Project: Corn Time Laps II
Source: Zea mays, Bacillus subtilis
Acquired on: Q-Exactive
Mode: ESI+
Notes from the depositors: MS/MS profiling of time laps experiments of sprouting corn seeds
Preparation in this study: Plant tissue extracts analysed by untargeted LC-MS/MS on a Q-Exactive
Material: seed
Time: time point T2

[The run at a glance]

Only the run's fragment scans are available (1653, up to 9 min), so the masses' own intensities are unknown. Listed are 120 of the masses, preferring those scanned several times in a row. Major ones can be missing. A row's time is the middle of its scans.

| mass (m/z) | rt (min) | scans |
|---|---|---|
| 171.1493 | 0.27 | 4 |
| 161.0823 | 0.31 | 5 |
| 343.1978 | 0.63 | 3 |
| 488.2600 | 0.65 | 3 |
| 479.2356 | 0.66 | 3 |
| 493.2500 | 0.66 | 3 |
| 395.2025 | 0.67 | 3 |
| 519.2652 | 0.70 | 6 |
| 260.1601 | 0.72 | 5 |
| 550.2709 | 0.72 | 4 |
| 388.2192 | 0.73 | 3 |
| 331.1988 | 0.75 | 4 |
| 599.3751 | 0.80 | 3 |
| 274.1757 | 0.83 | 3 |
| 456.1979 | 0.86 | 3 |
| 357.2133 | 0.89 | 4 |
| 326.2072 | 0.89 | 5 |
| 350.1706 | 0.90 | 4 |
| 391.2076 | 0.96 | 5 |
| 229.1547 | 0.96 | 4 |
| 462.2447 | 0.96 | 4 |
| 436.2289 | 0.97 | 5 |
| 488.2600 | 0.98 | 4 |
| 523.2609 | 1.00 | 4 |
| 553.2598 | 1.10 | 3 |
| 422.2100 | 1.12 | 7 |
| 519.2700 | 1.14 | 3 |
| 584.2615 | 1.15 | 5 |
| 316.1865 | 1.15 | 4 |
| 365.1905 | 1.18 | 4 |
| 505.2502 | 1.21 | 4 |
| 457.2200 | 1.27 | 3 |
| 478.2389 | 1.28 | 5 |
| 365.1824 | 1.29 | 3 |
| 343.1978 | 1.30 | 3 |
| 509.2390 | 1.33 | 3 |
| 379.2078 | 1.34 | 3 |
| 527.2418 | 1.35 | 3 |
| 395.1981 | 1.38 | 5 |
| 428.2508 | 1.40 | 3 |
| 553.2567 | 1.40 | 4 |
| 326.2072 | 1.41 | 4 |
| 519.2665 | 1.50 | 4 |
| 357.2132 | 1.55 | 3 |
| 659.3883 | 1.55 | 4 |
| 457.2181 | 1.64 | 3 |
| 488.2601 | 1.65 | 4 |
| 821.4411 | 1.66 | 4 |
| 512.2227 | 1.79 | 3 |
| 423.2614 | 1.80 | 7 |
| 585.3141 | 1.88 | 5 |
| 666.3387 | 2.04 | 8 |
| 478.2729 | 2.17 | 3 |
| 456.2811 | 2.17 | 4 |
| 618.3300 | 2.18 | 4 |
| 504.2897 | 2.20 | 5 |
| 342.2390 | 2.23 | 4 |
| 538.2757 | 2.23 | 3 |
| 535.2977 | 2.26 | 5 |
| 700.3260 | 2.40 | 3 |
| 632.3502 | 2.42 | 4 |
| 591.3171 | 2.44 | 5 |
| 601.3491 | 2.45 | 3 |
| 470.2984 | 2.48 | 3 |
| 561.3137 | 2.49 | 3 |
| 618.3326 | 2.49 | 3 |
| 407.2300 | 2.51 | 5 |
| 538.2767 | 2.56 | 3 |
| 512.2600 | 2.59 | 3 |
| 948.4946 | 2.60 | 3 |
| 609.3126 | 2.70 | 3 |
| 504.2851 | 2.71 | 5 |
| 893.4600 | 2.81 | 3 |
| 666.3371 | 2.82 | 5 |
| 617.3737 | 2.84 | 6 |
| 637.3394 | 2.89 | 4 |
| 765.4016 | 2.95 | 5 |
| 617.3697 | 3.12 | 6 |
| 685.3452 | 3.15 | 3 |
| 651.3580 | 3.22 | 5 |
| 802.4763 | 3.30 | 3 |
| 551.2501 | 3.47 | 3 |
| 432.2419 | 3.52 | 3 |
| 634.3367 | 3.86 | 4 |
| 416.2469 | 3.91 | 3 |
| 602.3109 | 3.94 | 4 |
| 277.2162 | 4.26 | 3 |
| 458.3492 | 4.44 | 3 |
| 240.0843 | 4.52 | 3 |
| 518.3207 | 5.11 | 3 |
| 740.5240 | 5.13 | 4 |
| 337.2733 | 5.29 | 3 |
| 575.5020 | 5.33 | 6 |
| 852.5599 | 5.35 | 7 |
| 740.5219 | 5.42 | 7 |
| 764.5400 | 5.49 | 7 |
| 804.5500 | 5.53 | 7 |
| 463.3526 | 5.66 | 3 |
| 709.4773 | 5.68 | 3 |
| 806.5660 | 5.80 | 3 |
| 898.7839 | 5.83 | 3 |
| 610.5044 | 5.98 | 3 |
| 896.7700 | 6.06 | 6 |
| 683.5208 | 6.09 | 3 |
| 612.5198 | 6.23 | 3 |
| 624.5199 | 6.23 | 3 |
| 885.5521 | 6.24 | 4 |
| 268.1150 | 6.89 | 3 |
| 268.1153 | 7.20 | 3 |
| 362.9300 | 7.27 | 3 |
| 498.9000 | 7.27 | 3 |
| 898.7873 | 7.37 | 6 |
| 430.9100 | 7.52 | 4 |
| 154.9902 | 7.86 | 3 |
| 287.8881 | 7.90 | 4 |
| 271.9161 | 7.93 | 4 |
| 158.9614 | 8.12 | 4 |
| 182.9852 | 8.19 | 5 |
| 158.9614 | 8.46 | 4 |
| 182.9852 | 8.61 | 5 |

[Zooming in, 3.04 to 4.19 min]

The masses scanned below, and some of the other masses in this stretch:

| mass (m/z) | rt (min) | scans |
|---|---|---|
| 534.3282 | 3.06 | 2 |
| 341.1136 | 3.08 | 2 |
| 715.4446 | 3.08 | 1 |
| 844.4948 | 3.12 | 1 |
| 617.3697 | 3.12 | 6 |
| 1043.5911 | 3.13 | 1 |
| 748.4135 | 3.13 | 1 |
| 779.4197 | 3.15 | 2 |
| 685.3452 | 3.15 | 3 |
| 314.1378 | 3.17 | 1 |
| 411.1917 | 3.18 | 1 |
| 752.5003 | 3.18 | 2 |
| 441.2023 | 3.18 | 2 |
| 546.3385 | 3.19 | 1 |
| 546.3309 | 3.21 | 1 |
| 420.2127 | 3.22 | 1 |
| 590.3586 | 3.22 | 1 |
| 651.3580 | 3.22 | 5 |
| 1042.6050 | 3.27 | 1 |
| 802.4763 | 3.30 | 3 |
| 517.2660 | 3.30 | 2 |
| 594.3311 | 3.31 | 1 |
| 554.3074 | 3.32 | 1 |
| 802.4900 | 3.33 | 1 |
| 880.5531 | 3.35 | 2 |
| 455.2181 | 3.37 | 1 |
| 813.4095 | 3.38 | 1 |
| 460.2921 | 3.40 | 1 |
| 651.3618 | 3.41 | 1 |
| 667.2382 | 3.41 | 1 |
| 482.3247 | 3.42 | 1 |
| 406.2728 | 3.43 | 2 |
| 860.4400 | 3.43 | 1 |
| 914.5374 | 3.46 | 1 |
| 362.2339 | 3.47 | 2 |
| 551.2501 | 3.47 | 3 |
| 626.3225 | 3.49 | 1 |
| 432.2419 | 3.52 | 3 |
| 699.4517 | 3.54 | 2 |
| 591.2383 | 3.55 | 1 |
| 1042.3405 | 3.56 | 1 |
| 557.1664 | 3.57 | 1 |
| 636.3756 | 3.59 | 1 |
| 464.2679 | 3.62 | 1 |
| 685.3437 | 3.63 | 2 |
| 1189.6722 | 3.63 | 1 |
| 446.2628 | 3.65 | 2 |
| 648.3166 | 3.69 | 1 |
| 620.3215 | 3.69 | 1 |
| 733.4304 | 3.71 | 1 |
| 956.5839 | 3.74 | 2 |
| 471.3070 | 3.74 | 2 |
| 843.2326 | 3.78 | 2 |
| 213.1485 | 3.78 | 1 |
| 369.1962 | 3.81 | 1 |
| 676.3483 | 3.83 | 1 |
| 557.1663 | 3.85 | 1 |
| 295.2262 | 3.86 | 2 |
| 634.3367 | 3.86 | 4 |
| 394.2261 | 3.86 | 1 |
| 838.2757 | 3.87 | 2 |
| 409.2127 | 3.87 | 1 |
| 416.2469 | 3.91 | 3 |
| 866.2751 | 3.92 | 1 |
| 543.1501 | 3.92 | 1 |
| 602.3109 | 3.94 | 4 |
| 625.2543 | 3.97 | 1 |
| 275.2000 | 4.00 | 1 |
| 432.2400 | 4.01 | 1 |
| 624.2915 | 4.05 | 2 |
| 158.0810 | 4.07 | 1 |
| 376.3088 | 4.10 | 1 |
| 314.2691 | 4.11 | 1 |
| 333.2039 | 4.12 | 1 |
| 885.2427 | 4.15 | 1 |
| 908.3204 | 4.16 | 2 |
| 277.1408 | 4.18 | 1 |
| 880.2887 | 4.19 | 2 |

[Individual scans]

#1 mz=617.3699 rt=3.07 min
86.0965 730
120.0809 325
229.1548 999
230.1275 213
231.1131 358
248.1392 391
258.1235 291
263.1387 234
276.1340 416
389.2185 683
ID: By mass alone: 120.0809 C8H10N+, 86.0965 C5H12N+. Candidate ion formulas, none certain: C36H49N4O5+, score 0.15.

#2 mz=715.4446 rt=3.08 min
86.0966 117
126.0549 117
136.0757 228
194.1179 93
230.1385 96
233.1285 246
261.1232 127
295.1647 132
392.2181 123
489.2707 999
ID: By mass alone: 86.0966 C5H12N+.

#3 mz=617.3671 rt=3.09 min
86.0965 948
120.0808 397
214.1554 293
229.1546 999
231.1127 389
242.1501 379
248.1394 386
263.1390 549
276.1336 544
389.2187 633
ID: C31H49N6O7+; most likely C31H48N6O7 as [M+H]+. No structure assigned. Class: Polypeptides. This scan alone may not settle the call.
Peak assignments:
  389.2187: C20H29N4O4+
  276.1336: C14H18N3O3+
  263.1390: C14H19N2O3+
  248.1394: C13H18N3O2+
  242.1501: C11H20N3O3+
  231.1127: C13H15N2O2+
  229.1546: C11H21N2O3+
  214.1554: C10H20N3O2+
  120.0808: C8H10N+
  86.0965: C5H12N+

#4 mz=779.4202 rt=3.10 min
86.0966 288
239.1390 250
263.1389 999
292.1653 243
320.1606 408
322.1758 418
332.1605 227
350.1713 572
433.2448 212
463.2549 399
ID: By mass alone: 86.0966 C5H12N+.

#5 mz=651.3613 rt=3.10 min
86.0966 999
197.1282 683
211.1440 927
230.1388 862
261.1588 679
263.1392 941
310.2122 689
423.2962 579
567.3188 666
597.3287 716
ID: C32H51N4O10+; most likely C32H50N4O10 as [M+H]+. No structure assigned. This scan alone may not settle the call.
Peak assignments:
  597.3287: C32H45N4O7+ (loss of 3 H2O)
  310.2122: C16H28N3O3+
  263.1392: C14H19N2O3+
  261.1588: C15H21N2O2+
  230.1388: C11H20NO4+
  211.1440: C11H19N2O2+
  197.1282: C10H17N2O2+
  86.0966: C5H12N+

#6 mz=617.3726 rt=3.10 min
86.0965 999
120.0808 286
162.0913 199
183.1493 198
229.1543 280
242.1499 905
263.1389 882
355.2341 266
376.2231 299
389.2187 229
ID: By mass alone: 120.0808 C8H10N+, 86.0965 C5H12N+.

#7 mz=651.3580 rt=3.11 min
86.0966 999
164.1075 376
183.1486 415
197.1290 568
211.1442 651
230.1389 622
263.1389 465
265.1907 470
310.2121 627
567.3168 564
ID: C32H51N4O10+; most likely C32H50N4O10 as [M+H]+. No structure assigned. This scan alone may not settle the call.
Peak assignments:
  310.2121: C16H28N3O3+
  265.1907: C15H25N2O2+
  263.1389: C14H19N2O3+
  230.1389: C11H20NO4+
  211.1442: C11H19N2O2+
  197.1290: C10H17N2O2+
  183.1486: C10H19N2O+
  164.1075: C10H14NO+
  86.0966: C5H12N+

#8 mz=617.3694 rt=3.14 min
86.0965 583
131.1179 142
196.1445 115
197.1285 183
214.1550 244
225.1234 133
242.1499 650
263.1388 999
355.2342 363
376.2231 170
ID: By mass alone: 86.0965 C5H12N+. Candidate ion formulas, none certain: C36H49N4O5+, score 0.15.

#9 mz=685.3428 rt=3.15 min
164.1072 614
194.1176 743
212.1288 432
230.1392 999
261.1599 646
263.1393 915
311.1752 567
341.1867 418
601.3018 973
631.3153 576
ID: Best ion formula, uncertain: C35H49N4O10+.
Peak assignments:
  631.3153: C35H43N4O7+ (loss of 3 H2O)
  341.1867: C20H25N2O3+
  311.1752: C19H23N2O2+
  263.1393: C14H19N2O3+
  261.1599: C15H21N2O2+
  230.1392: C11H20NO4+
  212.1288: C11H18NO3+
  194.1176: C11H16NO2+
  164.1072: C10H14NO+

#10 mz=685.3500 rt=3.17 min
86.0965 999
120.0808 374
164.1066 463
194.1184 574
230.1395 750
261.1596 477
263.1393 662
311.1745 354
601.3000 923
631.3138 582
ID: By mass alone: 120.0808 C8H10N+, 86.0965 C5H12N+.

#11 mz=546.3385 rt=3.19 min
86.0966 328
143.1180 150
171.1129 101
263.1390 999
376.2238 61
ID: By mass alone: 143.1180 C7H15N2O+, 86.0966 C5H12N+.

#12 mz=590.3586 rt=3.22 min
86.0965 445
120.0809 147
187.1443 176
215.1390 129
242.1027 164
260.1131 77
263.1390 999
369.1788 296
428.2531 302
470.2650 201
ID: By mass alone: 120.0809 C8H10N+, 86.0965 C5H12N+.

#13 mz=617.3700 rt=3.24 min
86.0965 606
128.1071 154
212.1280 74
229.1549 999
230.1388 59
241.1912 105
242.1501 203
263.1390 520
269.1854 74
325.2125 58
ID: By mass alone: 128.1071 C7H14NO+, 86.0965 C5H12N+.

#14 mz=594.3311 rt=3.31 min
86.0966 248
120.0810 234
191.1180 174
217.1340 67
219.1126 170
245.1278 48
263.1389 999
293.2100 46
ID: Ion formula C32H44N5O6+; adduct and structure open. Class: Polypeptides.
Peak assignments:
  293.2100: C18H29O3+
  263.1389: C14H19N2O3+
  245.1278: C14H17N2O2+
  219.1126: C12H15N2O2+
  217.1340: C13H17N2O+
  191.1180: C11H15N2O+
  120.0810: C8H10N+
  86.0966: C5H12N+

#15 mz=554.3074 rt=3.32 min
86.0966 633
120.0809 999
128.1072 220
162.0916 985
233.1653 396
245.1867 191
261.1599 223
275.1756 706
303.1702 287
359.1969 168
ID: C27H44N3O9+; most likely C27H43N3O9 as [M+H]+. No structure assigned.
Peak assignments:
  359.1969: C20H27N2O4+
  303.1702: C17H23N2O3+
  275.1756: C16H23N2O2+
  261.1599: C15H21N2O2+
  245.1867: C12H25N2O3+
  233.1653: C14H21N2O+
  162.0916: C10H12NO+
  128.1072: C7H14NO+
  120.0809: C8H10N+
  86.0966: C5H12N+

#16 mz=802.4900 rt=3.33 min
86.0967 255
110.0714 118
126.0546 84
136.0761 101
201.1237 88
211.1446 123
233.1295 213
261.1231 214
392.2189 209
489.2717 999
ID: By mass alone: 136.0761 C8H10NO+, 86.0967 C5H12N+.

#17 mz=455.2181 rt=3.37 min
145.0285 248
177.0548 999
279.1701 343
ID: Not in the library, but it fragments like Diferuloyl putrescine (COc1cc(C=CC(=O)NCCCCNC(=O)C=Cc2ccc(O)c(OC)c2)ccc1O) offset by +14.0157 = +CH2. 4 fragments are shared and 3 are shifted. That gives C25H30N2O6 ([M+H]+). Reads as one more CH2 (methylated form or homolog). The formula is firmer than the structure.
Peak assignments:
  279.1701: C15H23N2O3+
  177.0548: C10H9O3+
  145.0285: C9H5O2+

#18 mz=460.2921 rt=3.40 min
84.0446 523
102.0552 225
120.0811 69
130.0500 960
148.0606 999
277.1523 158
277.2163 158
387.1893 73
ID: C23H42NO8+; most likely C23H41NO8 as [M+H]+. No structure assigned. Class: Carboxylic acids and derivatives.
Peak assignments:
  277.2163: C18H29O2+
  148.0606: C5H10NO4+
  130.0500: C5H8NO3+
  120.0811: C8H10N+
  102.0552: C4H8NO2+
  84.0446: C4H6NO+

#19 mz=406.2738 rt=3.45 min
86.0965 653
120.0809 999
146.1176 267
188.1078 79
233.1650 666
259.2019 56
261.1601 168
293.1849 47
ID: By mass alone: 120.0809 C8H10N+, 86.0965 C5H12N+.

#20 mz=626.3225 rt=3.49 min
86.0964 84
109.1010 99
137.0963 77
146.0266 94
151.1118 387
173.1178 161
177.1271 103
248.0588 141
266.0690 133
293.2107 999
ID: By mass alone: 173.1178 C9H17O3+, 137.0963 C9H13O+, 109.1010 C8H13+, 86.0964 C5H12N+.

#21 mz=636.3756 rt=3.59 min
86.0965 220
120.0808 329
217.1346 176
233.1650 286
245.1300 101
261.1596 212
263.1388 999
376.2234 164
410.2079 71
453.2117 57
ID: C35H50N5O6+; most likely C35H49N5O6 as [M+H]+. No structure assigned. Class: Polypeptides.
Peak assignments:
  453.2117: C24H29N4O5+
  410.2079: C23H28N3O4+
  376.2234: C20H30N3O4+
  263.1388: C14H19N2O3+
  261.1596: C15H21N2O2+
  233.1650: C14H21N2O+
  217.1346: C13H17N2O+
  120.0808: C8H10N+
  86.0965: C5H12N+

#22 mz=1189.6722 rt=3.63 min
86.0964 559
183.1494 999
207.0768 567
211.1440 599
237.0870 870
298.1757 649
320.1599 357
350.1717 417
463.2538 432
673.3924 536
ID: By mass alone: 86.0964 C5H12N+.

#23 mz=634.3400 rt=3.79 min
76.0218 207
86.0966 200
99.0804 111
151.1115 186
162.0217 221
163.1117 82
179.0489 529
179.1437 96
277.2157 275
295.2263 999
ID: C29H52N3O10S+; most likely C29H51N3O10S as [M+H]+. No structure assigned. Class: Carboxylic acids and derivatives.
Chance of each structure for C29H51N3O10S [M+H]+:
  12% CCCCCC(O)C(CC(=O)CCCCCCCCC(=O)OC)SCC(NC(=O)CCC(N)C(=O)O)C(=O)NCC(=O)O (in silico)
  4% CCCCCC(=O)CC(SCC(NC(=O)CCC(N)C(=O)O)C(=O)NCC(=O)O)C(O)CCCCCCCCC(=O)OC (in silico)
  84% something else
Peak assignments:
  295.2263: C18H31O3+
  277.2157: C18H29O2+
  179.1437: C12H19O+
  163.1117: C11H15O+
  162.0217: C5H8NO3S+
  151.1115: C10H15O+
  99.0804: C6H11O+
  86.0966: C5H12N+
  76.0218: C2H6NS+

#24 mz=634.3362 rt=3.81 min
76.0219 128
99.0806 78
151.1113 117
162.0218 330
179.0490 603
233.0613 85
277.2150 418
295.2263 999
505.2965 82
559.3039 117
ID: C29H52N3O10S+; most likely C29H51N3O10S as [M+H]+. No structure assigned. Class: Carboxylic acids and derivatives.
Chance of each structure for C29H51N3O10S [M+H]+:
  12% CCCCCC(O)C(CC(=O)CCCCCCCCC(=O)OC)SCC(NC(=O)CCC(N)C(=O)O)C(=O)NCC(=O)O (in silico)
  4% CCCCCC(=O)CC(SCC(NC(=O)CCC(N)C(=O)O)C(=O)NCC(=O)O)C(O)CCCCCCCCC(=O)OC (in silico)
  84% something else
Peak assignments:
  559.3039: C27H47N2O8S+ (loss of C2H5NO2)
  295.2263: C18H31O3+
  233.0613: C4H13N2O9+
  162.0218: C5H8NO3S+
  151.1113: C10H15O+
  99.0806: C6H11O+
  76.0219: C2H6NS+

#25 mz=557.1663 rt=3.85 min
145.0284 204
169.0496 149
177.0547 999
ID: Ion formula C28H29O12+; adduct and structure open. Class: Cinnamic acids and derivatives.
Peak assignments:
  177.0547: C10H9O3+
  169.0496: C8H9O4+
  145.0284: C9H5O2+

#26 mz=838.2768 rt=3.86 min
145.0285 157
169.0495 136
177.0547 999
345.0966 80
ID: Smiglaside C (Not validated), COc1cc(C=CC(=O)OCC2OC(CO)(OC3OC(COC(C)=O)C(OC(C)=O)C(O)C3OC(C)=O)C(OC(=O)C=Cc3ccc(O)c(OC)c3)C2O)ccc1O or a close isomer (C38H44O20, [M+NH4]+). Class: Carboxylic acids and derivatives.
Chance of each structure for C38H44O20 [M+NH4]+:
  34% Smiglaside C (Not validated), COc1cc(C=CC(=O)OCC2OC(CO)(OC3OC(COC(C)=O)C(OC(C)=O)C(O)C3OC(C)=O)C(OC(=O)C=Cc3ccc(O)c(OC)c3)C2O)ccc1O
  3% COc1cc(C=CC(=O)OCC2OC(COC(C)=O)(OC3OC(COC(C)=O)C(O)C(O)C3O)C(OC(=O)C=Cc3ccc(O)c(OC)c3)C2OC(C)=O)ccc1O
  63% something else
Peak assignments:
  345.0966: C18H17O7+
  177.0547: C10H9O3+
  169.0495: C8H9O4+
  145.0285: C9H5O2+

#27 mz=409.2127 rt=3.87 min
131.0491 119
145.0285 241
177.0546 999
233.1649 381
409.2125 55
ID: C24H29N2O4+; most likely C24H28N2O4 as [M+H]+. No structure assigned. Class: Cinnamic acids and derivatives.
Chance of each structure for C24H28N2O4 [M+H]+:
  17% COc1cc(C=CC(=O)NCCCCCNC(=O)C=Cc2ccccc2)ccc1O (in silico)
  4% COc1cc(C=CC(=O)N(CCCCCN)C(=O)C=Cc2ccccc2)ccc1O (in silico)
  79% something else
Peak assignments:
  409.2125: C24H29N2O4+ (precursor)
  233.1649: C14H21N2O+
  177.0546: C10H9O3+
  145.0285: C9H5O2+
  131.0491: C9H7O+

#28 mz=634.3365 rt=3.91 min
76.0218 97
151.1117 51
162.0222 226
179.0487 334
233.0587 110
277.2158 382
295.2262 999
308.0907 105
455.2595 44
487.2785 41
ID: C29H52N3O10S+; most likely C29H51N3O10S as [M+H]+. No structure assigned. Class: Carboxylic acids and derivatives.
Chance of each structure for C29H51N3O10S [M+H]+:
  12% CCCCCC(O)C(CC(=O)CCCCCCCCC(=O)OC)SCC(NC(=O)CCC(N)C(=O)O)C(=O)NCC(=O)O (in silico)
  4% CCCCCC(=O)CC(SCC(NC(=O)CCC(N)C(=O)O)C(=O)NCC(=O)O)C(O)CCCCCCCCC(=O)OC (in silico)
  84% something else
Peak assignments:
  487.2785: C27H39N2O6+
  295.2262: C18H31O3+
  277.2158: C18H29O2+
  162.0222: C5H8NO3S+
  151.1117: C10H15O+
  76.0218: C2H6NS+

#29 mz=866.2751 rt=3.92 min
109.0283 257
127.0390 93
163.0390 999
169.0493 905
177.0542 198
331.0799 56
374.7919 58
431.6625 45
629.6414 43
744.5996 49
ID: C39H48NO21+; most likely C39H44O21 as [M+NH4]+. No structure assigned. Class: Carboxylic acids and derivatives.
Chance of each structure for C39H44O21 [M+NH4]+:
  9% COc1cc(C=CC(=O)OC2C(O)C(COC(=O)C=Cc3ccc(O)c(O)c3)OC2(COC(C)=O)OC2OC(COC(C)=O)C(OC(C)=O)C(O)C2OC(C)=O)ccc1O (in silico)
  4% COc1cc(C=CC(=O)OCC2OC(COC(C)=O)(OC3OC(COC(C)=O)C(OC(C)=O)C(O)C3OC(C)=O)C(OC(=O)C=Cc3ccc(O)c(O)c3)C2O)ccc1O (in silico)
  87% something else
Peak assignments:
  331.0799: C17H15O7+
  177.0542: C10H9O3+
  169.0493: C8H9O4+
  163.0390: C9H7O3+
  127.0390: C6H7O3+
  109.0283: C6H5O2+

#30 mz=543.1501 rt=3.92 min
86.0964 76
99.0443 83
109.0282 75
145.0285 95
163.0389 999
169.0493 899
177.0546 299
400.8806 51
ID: Ion formula C27H27O12+; adduct and structure open.
Peak assignments:
  177.0546: C10H9O3+
  169.0493: C8H9O4+
  163.0389: C9H7O3+
  145.0285: C9H5O2+
  109.0282: C6H5O2+
  99.0443: C5H7O2+

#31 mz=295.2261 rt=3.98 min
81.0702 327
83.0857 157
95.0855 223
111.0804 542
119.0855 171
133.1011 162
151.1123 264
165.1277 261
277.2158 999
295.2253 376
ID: Ion formula C18H31O3+; adduct and structure open.
Peak assignments:
  295.2253: C18H31O3+ (precursor)
  277.2158: C18H29O2+ (loss of H2O)
  165.1277: C11H17O+
  151.1123: C10H15O+
  133.1011: C10H13+
  119.0855: C9H11+
  111.0804: C7H11O+
  95.0855: C7H11+
  83.0857: C6H11+
  81.0702: C6H9+

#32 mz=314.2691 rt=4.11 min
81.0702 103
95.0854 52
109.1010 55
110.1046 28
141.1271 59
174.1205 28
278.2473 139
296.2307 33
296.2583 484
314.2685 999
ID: Ion formula C18H36NO3+; adduct and structure open.
Peak assignments:
  314.2685: C18H36NO3+ (precursor)
  296.2583: C18H34NO2+ (loss of H2O)
  278.2473: C18H32NO+ (loss of 2 H2O)
  141.1271: C9H17O+
  109.1010: C8H13+
  95.0854: C7H11+
  81.0702: C6H9+

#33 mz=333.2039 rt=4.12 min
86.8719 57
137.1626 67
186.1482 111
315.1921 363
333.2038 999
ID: Ion formula C18H30NaO4+; adduct and structure open. Another ion of the same compound would help confirm this.
Peak assignments:
  333.2038: C18H30NaO4+ (precursor)
  315.1921: C18H28NaO3+ (loss of H2O)

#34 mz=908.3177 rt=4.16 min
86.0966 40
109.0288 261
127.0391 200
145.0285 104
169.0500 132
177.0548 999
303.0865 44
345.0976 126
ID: C42H54NO21+; most likely C42H50O21 as [M+NH4]+. No structure assigned. Class: Carboxylic acids and derivatives.
Peak assignments:
  345.0976: C18H17O7+
  303.0865: C16H15O6+
  177.0548: C10H9O3+
  169.0500: C8H9O4+
  145.0285: C9H5O2+
  127.0391: C6H7O3+
  109.0288: C6H5O2+

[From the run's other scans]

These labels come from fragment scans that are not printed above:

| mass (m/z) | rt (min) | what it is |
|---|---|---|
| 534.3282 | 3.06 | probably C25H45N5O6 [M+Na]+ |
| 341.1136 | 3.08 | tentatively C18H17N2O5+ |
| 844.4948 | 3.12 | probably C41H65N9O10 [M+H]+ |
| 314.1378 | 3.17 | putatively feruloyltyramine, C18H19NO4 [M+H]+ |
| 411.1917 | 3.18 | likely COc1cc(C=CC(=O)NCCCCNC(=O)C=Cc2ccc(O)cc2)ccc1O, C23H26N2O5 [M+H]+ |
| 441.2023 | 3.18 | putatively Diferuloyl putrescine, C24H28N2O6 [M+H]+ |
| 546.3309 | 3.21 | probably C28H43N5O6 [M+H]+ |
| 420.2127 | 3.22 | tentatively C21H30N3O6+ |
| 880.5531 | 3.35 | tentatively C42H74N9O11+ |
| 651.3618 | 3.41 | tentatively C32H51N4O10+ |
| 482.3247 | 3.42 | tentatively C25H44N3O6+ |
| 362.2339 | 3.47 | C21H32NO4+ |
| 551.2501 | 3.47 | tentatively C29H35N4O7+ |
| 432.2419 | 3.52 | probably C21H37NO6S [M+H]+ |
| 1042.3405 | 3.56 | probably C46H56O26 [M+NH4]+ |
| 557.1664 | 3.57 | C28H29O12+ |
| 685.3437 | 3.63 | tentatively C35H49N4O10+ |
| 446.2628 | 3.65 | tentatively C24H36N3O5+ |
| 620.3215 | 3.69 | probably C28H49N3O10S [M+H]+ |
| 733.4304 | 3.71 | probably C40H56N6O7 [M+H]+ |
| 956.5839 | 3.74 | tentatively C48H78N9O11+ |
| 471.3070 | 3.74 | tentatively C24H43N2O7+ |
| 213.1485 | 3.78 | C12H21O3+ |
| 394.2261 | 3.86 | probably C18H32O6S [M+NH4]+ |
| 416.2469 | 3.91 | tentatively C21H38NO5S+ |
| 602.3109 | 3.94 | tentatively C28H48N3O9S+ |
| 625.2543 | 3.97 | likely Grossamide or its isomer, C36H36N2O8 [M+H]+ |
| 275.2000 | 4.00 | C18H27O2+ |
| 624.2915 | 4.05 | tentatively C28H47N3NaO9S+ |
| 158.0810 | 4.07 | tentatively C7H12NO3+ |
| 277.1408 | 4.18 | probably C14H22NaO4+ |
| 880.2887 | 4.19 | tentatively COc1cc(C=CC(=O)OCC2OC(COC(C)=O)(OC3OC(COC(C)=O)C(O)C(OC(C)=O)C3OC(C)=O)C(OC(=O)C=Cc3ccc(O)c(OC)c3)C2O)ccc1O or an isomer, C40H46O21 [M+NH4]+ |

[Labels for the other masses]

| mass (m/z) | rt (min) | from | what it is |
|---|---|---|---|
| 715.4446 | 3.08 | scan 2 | no label |
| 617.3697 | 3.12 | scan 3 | probably C31H48N6O7 [M+H]+ |
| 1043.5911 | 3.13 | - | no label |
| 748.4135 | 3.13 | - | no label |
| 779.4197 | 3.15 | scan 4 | no label |
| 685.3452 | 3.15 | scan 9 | tentatively C35H49N4O10+ |
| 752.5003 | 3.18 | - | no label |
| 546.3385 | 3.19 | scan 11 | no label |
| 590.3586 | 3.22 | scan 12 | no label |
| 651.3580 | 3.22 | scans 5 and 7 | probably C32H50N4O10 [M+H]+ |
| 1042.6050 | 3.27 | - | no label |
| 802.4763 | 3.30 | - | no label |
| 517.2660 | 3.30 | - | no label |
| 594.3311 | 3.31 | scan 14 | C32H44N5O6+ |
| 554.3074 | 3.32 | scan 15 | probably C27H43N3O9 [M+H]+ |
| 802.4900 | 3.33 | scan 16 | no label |
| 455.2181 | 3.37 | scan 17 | probably C25H30N2O6 [M+H]+ |
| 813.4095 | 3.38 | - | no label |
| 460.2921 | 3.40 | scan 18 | probably C23H41NO8 [M+H]+ |
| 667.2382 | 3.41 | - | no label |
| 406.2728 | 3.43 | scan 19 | no label |
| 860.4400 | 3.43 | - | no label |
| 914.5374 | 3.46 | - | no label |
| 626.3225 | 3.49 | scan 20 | no label |
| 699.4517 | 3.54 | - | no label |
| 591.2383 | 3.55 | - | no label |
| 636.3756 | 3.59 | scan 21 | probably C35H49N5O6 [M+H]+ |
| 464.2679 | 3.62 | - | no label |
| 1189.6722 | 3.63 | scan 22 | no label |
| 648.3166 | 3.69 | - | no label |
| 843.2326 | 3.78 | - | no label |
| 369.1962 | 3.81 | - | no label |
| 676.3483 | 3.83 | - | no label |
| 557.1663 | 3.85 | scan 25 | C28H29O12+ |
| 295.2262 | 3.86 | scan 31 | C18H31O3+ |
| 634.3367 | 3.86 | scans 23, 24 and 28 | probably C29H51N3O10S [M+H]+ |
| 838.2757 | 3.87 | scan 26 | Smiglaside C (Not validated) or an isomer, C38H44O20 [M+NH4]+ |
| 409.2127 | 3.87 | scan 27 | probably C24H28N2O4 [M+H]+ |
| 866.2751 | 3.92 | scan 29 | probably C39H44O21 [M+NH4]+ |
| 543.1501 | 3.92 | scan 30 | C27H27O12+ |
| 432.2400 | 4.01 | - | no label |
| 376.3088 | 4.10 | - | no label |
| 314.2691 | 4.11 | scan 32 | C18H36NO3+ |
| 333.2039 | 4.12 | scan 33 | probably C18H30NaO4+ |
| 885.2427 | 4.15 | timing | probably [M+Na]+ of the molecule that gives 880.2887 (C40H46O21) |
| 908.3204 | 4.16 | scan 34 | probably C42H50O21 [M+NH4]+ |

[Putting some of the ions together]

- At 4.19 min, 2 masses probably come from one molecule, tentatively COc1cc(C=CC(=O)OCC2OC(COC(C)=O)(OC3OC(COC(C)=O)C(O)C(OC(C)=O)C3OC(C)=O)C(OC(=O)C=Cc3ccc(O)c(OC)c3)C2O)ccc1O or an isomer (C40H46O21): 880.2887 [M+NH4]+ and 885.2427 [M+Na]+.